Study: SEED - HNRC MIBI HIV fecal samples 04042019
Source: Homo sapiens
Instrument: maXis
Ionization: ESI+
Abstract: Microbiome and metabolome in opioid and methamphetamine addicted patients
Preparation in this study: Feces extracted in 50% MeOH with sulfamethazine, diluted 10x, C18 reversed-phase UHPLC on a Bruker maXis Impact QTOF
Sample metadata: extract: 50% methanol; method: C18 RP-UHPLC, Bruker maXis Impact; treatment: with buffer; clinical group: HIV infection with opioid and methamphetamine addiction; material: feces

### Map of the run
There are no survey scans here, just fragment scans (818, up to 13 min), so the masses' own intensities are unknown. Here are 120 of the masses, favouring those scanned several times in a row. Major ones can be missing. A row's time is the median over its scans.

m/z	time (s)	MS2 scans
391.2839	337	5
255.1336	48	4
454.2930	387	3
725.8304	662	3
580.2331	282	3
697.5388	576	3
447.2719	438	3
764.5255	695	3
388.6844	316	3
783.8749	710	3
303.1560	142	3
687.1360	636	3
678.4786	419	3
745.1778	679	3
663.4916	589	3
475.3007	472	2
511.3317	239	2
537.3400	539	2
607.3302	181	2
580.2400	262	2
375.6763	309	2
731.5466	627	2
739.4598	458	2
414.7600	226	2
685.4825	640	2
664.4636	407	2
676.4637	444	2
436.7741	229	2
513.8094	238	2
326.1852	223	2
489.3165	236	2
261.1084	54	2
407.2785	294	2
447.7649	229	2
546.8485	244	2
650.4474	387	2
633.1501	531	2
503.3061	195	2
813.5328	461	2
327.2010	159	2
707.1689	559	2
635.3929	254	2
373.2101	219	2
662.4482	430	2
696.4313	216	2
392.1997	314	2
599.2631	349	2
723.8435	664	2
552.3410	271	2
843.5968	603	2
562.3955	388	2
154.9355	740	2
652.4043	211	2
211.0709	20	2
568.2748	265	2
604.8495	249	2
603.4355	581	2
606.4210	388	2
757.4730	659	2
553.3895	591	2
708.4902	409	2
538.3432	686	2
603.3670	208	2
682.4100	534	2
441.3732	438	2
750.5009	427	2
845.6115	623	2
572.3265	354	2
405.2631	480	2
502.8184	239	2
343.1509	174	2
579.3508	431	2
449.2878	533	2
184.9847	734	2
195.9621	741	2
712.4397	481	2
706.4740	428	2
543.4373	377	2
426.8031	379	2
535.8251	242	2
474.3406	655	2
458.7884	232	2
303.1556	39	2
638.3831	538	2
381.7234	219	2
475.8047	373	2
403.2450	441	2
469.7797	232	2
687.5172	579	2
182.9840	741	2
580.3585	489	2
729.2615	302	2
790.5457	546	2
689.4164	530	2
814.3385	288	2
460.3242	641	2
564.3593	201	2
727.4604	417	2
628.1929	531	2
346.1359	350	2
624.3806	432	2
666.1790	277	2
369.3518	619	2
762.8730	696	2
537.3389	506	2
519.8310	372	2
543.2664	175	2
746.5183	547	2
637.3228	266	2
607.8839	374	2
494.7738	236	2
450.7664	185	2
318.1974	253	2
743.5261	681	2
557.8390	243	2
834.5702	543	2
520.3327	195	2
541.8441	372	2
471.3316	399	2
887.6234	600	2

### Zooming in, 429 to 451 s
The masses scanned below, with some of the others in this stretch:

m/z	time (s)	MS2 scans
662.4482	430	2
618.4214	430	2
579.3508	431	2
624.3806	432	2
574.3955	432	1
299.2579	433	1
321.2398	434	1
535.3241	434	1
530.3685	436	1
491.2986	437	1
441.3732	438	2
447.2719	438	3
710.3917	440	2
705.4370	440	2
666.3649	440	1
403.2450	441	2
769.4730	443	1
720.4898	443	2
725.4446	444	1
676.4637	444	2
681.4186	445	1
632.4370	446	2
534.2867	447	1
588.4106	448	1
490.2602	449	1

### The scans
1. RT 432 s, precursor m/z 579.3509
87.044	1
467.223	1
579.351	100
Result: C30H52NaO9+; most likely C30H52O9 as [M+Na]+. No structure assigned. Another ion of the same compound would help confirm this.
Peak formulas, by exact mass: 87.044 C4H7O2+; 467.223 C22H36NaO9+ (C8H16 lost); 579.351 C30H52NaO9+ (precursor)

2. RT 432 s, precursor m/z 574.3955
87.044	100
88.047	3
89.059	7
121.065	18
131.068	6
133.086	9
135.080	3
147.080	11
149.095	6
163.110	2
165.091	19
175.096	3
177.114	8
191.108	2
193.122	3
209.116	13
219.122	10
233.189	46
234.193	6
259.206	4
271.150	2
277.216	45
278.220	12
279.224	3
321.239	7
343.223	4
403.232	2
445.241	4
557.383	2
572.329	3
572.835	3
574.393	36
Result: Elutes with scan 1, and together they fit one molecule, C30H52O9, as [M+Na]+ there and [M+NH4]+ here. The ion is then C30H56NO9+.
Peak formulas, by exact mass: 87.044 C4H7O2+; 89.059 C4H9O2+; 121.065 C8H9O+; 133.086 C6H13O3+; 147.080 C10H11O+; 149.095 C10H13O+; 165.091 C10H13O2+; 209.116 C12H17O3+; 219.122 C10H19O5+; 233.189 C16H25O+; 277.216 C18H29O2+; 574.393 C30H56NO9+ (precursor)
Possible structures for C30H52O9 [M+NH4]+ (probability): CC(=O)OCCOCCOCCOCCOCCOCCOCCOc1ccc(C(C)(C)CC(C)(C)C)cc1 (in silico): 0.18; CCCCCCCCc1ccc(OCCOCCOCCOCCOCCOCCOCCOC(C)=O)cc1: 0.17; CCCCCCCCc1ccc(OCCOCCOCCOCCOCCOCCOCCOCC=O)cc1: 0.04; something else: 0.61

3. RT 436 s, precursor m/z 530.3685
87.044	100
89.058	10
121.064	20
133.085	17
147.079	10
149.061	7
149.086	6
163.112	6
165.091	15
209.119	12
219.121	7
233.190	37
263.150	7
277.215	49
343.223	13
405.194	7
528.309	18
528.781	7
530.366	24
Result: C28H52NO8+; most likely C28H48O8 as [M+NH4]+. No structure assigned.
Peak formulas, by exact mass: 87.044 C4H7O2+; 121.064 C8H9O+; 165.091 C10H13O2+; 209.119 C15H15N+•; 219.121 C10H19O5+; 233.190 C16H25O+; 277.215 C18H29O2+; 530.366 C28H52NO8+ (precursor)
Possible structures for C28H48O8 [M+NH4]+ (probability): CCCCCCCCc1ccc(OCCOCCOCCOCCOCCOCCOC(C)=O)cc1: 0.27; something else: 0.73

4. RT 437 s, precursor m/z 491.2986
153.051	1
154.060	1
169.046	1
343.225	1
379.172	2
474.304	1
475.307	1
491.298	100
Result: C26H44NaO7+; most likely C26H44O7 as [M+Na]+. No structure assigned. This scan alone may not settle the call.
Peak formulas, by exact mass: 169.046 C6H10NaO4+; 343.225 C20H32NaO3+ (C6H12O4 lost); 379.172 C18H28NaO7+ (C8H16 lost); 491.298 C26H44NaO7+ (precursor)

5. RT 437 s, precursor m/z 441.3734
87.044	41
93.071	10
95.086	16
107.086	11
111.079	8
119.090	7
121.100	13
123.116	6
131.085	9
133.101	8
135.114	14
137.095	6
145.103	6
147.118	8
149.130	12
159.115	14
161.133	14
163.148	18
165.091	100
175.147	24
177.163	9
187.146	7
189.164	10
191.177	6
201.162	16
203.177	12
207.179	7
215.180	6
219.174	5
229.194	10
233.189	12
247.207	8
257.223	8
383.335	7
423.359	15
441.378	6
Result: Ion formula C30H49O2+; adduct and structure open.
Peak formulas, by exact mass: 87.044 C4H7O2+; 95.086 C7H11+; 107.086 C8H11+; 121.100 C9H13+; 123.116 C9H15+; 131.085 C10H11+; 133.101 C10H13+; 137.095 C9H13O+; 161.133 C12H17+; 163.148 C12H19+; 165.091 C10H13O2+; 175.147 C13H19+; 177.163 C13H21+; 201.162 C15H21+; 219.174 C15H23O+; 229.194 C17H25+; 233.189 C16H25O+; 423.359 C30H47O+ (H2O lost)

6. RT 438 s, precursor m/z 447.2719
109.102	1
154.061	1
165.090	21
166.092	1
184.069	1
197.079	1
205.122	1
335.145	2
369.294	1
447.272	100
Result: Tentative composition C24H40NaO6+. This scan alone may not settle the call.
Peak formulas, by exact mass: 165.090 C10H13O2+; 335.145 C16H24NaO6+ (C8H16 lost); 447.272 C24H40NaO6+ (precursor)

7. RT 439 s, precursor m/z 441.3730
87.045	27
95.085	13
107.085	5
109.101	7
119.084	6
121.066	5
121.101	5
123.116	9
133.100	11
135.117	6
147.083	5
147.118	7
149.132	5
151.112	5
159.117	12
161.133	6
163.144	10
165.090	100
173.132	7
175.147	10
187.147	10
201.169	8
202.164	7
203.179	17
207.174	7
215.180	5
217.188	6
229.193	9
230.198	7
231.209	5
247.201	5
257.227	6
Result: Ion formula C30H49O2+; adduct and structure open. Class: Prenol lipids.
Peak formulas, by exact mass: 87.045 C4H7O2+; 95.085 C7H11+; 107.085 C8H11+; 109.101 C8H13+; 121.101 C9H13+; 123.116 C9H15+; 133.100 C10H13+; 135.117 C10H15+; 149.132 C11H17+; 151.112 C10H15O+; 159.117 C12H15+; 165.090 C10H13O2+; 173.132 C13H17+; 175.147 C13H19+; 187.147 C14H19+; 203.179 C15H23+; 207.174 C14H23O+; 231.209 C17H27+
Possible structures for C30H48O2 [M+H]+ (probability): Soyaspongenol C, CC1(C)C=CC2(C)CCC3(C)C(=CCC4C5(C)CCC(O)C(C)(CO)C5CCC43C)C2C1: 0.22; Roburic acid, C=C(C)C1CCC2(C)C(CC=C3C4C(C)C(C)CCC4(C)CCC32C)C1(C)CCC(=O)O: 0.03; something else: 0.75

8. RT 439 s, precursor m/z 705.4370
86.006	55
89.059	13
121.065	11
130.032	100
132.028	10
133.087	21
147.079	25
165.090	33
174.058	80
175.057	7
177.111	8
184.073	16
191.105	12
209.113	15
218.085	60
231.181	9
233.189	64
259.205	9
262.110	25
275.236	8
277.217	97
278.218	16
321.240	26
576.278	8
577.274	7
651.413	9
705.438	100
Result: Small ions: 121.065 C8H9O+, 89.059 C4H9O2+.

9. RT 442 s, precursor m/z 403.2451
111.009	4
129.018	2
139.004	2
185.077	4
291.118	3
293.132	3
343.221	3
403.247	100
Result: Tentative composition C22H36NaO5+. This scan alone may not settle the call.

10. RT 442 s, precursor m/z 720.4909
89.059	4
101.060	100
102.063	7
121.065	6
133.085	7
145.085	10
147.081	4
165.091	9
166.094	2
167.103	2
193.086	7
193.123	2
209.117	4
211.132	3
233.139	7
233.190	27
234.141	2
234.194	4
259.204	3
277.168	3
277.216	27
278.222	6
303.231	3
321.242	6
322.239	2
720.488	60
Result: C37H70NO12+; most likely C37H66O12 as [M+NH4]+. No structure assigned.
Peak formulas, by exact mass: 101.060 C5H9O2+; 121.065 C8H9O+; 133.085 C6H13O3+; 145.085 C7H13O3+; 147.081 C10H11O+; 165.091 C10H13O2+; 193.086 C11H13O3+; 233.190 C16H25O+; 277.216 C18H29O2+; 321.242 C20H33O3+; 720.488 C37H70NO12+ (precursor)
Possible structures for C37H66O12 [M+NH4]+ (probability): CCCCCCCCc1ccc(OCCOCCOCCOCCOCCOCCOCCOCCOCCOCCOC(=O)CC)cc1 (in silico): 0.16; CCC(=O)OCCOCCOCCOCCOCCOCCOCCOCCOCCOCCOc1ccc(C(C)(C)CC(C)(C)C)cc1 (in silico): 0.06; CCCCCCCCc1ccc(OCCOCCOCCOCCOCCOCCOCCOCCOCCOCCC(=O)OCC)cc1: 0.05; something else: 0.73

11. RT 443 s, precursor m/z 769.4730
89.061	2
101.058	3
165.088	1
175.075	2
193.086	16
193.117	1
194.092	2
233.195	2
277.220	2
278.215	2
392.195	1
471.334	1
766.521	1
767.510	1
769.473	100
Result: C39H70NaO13+; most likely C39H70O13 as [M+Na]+. No structure assigned. Another ion of the same compound would help confirm this.
Peak formulas, by exact mass: 165.088 C8H14NaO2+; 175.075 C11H11O2+; 193.086 C11H13O3+; 769.473 C39H70NaO13+ (precursor)

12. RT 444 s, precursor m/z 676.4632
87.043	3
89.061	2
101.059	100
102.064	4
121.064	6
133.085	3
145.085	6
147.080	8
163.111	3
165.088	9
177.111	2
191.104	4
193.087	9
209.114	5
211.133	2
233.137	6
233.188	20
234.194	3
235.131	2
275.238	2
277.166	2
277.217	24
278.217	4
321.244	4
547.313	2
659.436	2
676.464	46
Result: C35H66NO11+; most likely C35H62O11 as [M+NH4]+. No structure assigned.
Peak formulas, by exact mass: 101.059 C5H9O2+; 121.064 C8H9O+; 145.085 C7H13O3+; 147.080 C10H11O+; 233.137 C11H21O5+; 277.217 C18H29O2+; 676.464 C35H66NO11+ (precursor)
Possible structures for C35H62O11 [M+NH4]+ (probability): CCC(=O)OCCOCCOCCOCCOCCOCCOCCOCCOCCOc1ccc(C(C)(C)CC(C)(C)C)cc1 (in silico): 0.11; something else: 0.89

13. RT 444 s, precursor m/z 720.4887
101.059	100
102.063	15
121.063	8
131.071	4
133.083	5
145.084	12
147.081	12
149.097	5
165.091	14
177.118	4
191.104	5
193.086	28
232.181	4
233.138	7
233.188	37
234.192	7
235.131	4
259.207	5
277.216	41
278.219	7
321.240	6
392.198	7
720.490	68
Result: C37H70NO12+; most likely C37H66O12 as [M+NH4]+. No structure assigned.
Peak formulas, by exact mass: 101.059 C5H9O2+; 131.071 C6H11O3+; 165.091 C10H13O2+; 193.086 C11H13O3+; 233.138 C11H21O5+; 233.188 C16H25O+; 277.216 C18H29O2+; 321.240 C20H33O3+; 720.490 C37H70NO12+ (precursor)
Possible structures for C37H66O12 [M+NH4]+ (probability): CCCCCCCCc1ccc(OCCOCCOCCOCCOCCOCCOCCOCCOCCOCCOC(=O)CC)cc1 (in silico): 0.16; CCC(=O)OCCOCCOCCOCCOCCOCCOCCOCCOCCOCCOc1ccc(C(C)(C)CC(C)(C)C)cc1 (in silico): 0.06; CCCCCCCCc1ccc(OCCOCCOCCOCCOCCOCCOCCOCCOCCOCCC(=O)OCC)cc1: 0.05; something else: 0.73

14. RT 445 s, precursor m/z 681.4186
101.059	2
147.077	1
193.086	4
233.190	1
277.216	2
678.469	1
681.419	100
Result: Elutes with scan 12, and the two masses fit one molecule, C35H62O11, as [M+NH4]+ there and [M+Na]+ here. That would make the ion C35H62NaO11+.
Peak formulas, by exact mass: 101.059 C5H9O2+; 147.077 C8H12NaO+; 193.086 C11H13O3+; 233.190 C16H25O+; 277.216 C18H29O2+; 681.419 C35H62NaO11+ (precursor)

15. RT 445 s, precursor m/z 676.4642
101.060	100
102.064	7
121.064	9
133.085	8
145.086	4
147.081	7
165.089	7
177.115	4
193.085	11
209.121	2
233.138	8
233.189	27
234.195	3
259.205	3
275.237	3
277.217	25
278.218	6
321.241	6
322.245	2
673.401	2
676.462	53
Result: C35H66NO11+; most likely C35H62O11 as [M+NH4]+. No structure assigned. Class: Benzene and substituted derivatives.
Peak formulas, by exact mass: 101.060 C5H9O2+; 121.064 C8H9O+; 133.085 C6H13O3+; 147.081 C10H11O+; 193.085 C11H13O3+; 233.138 C11H21O5+; 233.189 C16H25O+; 321.241 C20H33O3+; 676.462 C35H66NO11+ (precursor)
Possible structures for C35H62O11 [M+NH4]+ (probability): CCC(=O)OCCOCCOCCOCCOCCOCCOCCOCCOCCOc1ccc(C(C)(C)CC(C)(C)C)cc1 (in silico): 0.11; something else: 0.89

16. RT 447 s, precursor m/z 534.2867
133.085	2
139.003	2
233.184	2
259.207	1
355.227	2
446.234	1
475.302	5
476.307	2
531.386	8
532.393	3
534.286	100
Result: Tentative composition C27H45NNaO6S+. This scan alone may not settle the call.

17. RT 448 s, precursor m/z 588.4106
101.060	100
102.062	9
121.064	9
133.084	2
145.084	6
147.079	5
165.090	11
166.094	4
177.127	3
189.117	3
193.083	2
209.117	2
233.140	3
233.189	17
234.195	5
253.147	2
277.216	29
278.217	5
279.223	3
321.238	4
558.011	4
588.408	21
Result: C31H58NO9+; most likely C31H54O9 as [M+NH4]+. No structure assigned.
Peak formulas, by exact mass: 101.060 C5H9O2+; 121.064 C8H9O+; 165.090 C10H13O2+; 233.189 C16H25O+; 277.216 C18H29O2+; 588.408 C31H58NO9+ (precursor)
Possible structures for C31H54O9 [M+NH4]+ (probability): CCCCCCCCc1ccc(OCCOCCOCCOCCOCCOCCOCCOC(=O)CC)cc1 (in silico): 0.18; CCCCCCCCc1ccc(OCCOCCOCCOCCOCCOCCOCCC(=O)OCC)cc1: 0.05; CCC(=O)OCCOCCOCCOCCOCCOCCOCCOc1ccc(C(C)(C)CC(C)(C)C)cc1 (in silico): 0.03; something else: 0.74

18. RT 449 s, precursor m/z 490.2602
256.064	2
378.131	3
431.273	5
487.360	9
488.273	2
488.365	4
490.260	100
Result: Tentative composition C25H41NNaO5S+. Another ion of the same compound would help confirm this.

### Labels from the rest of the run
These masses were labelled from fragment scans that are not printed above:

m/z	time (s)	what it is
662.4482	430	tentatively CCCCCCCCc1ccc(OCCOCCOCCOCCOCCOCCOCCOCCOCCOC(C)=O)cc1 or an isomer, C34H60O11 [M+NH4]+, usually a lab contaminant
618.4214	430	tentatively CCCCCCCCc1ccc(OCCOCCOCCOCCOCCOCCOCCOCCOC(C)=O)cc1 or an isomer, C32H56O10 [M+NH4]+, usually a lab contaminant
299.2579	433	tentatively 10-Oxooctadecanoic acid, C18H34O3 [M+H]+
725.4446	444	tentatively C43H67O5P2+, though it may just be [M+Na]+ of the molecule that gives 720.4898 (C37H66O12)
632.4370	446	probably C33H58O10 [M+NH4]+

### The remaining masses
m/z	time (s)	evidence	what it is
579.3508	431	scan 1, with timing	probably [M+Na]+ of the molecule that gives 574.3955 (C30H52O9), in a PEG-type series, so probably a contaminant
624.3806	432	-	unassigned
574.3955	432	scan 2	probably C30H52O9 [M+NH4]+, in a PEG-type series, so probably a contaminant
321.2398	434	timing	probably [M+Na]+ of the molecule that gives 299.2579 (tentatively 10-Oxooctadecanoic acid)
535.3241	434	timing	probably [M+Na]+ of the molecule that gives 530.3685 (C28H48O8), in a PEG-type series, so probably a contaminant
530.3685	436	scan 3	probably C28H48O8 [M+NH4]+, in a PEG-type series, so probably a contaminant
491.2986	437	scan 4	probably C26H44O7 [M+Na]+, in a PEG-type series, so probably a contaminant
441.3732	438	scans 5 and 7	C30H49O2+
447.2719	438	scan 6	tentatively C24H40NaO6+, in a PEG-type series, so probably a contaminant
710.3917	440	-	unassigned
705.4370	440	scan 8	unassigned
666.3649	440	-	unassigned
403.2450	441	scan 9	tentatively C22H36NaO5+, in a PEG-type series, so probably a contaminant
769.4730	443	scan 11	probably C39H70O13 [M+Na]+
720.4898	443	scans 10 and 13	probably C37H66O12 [M+NH4]+
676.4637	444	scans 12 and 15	probably C35H62O11 [M+NH4]+
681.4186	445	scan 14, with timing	probably [M+Na]+ of the molecule that gives 676.4637 (C35H62O11)
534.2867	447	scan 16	tentatively C27H45NNaO6S+
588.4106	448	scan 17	probably C31H54O9 [M+NH4]+
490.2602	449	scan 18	tentatively C25H41NNaO5S+

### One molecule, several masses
- At 432 s, 2 masses probably come from one molecule, C30H52O9, in a PEG-type series, so probably a contaminant: 574.3955 [M+NH4]+ and 579.3508 [M+Na]+.
- At 433 s, 2 masses probably come from one molecule, tentatively 10-Oxooctadecanoic acid (C18H34O3): 299.2579 [M+H]+ and 321.2398 [M+Na]+.
- At 436 s, 2 masses probably come from one molecule, C28H48O8, in a PEG-type series, so probably a contaminant: 530.3685 [M+NH4]+ and 535.3241 [M+Na]+.
- At 444 s, 2 masses probably come from one molecule, C35H62O11: 676.4637 [M+NH4]+ and 681.4186 [M+Na]+.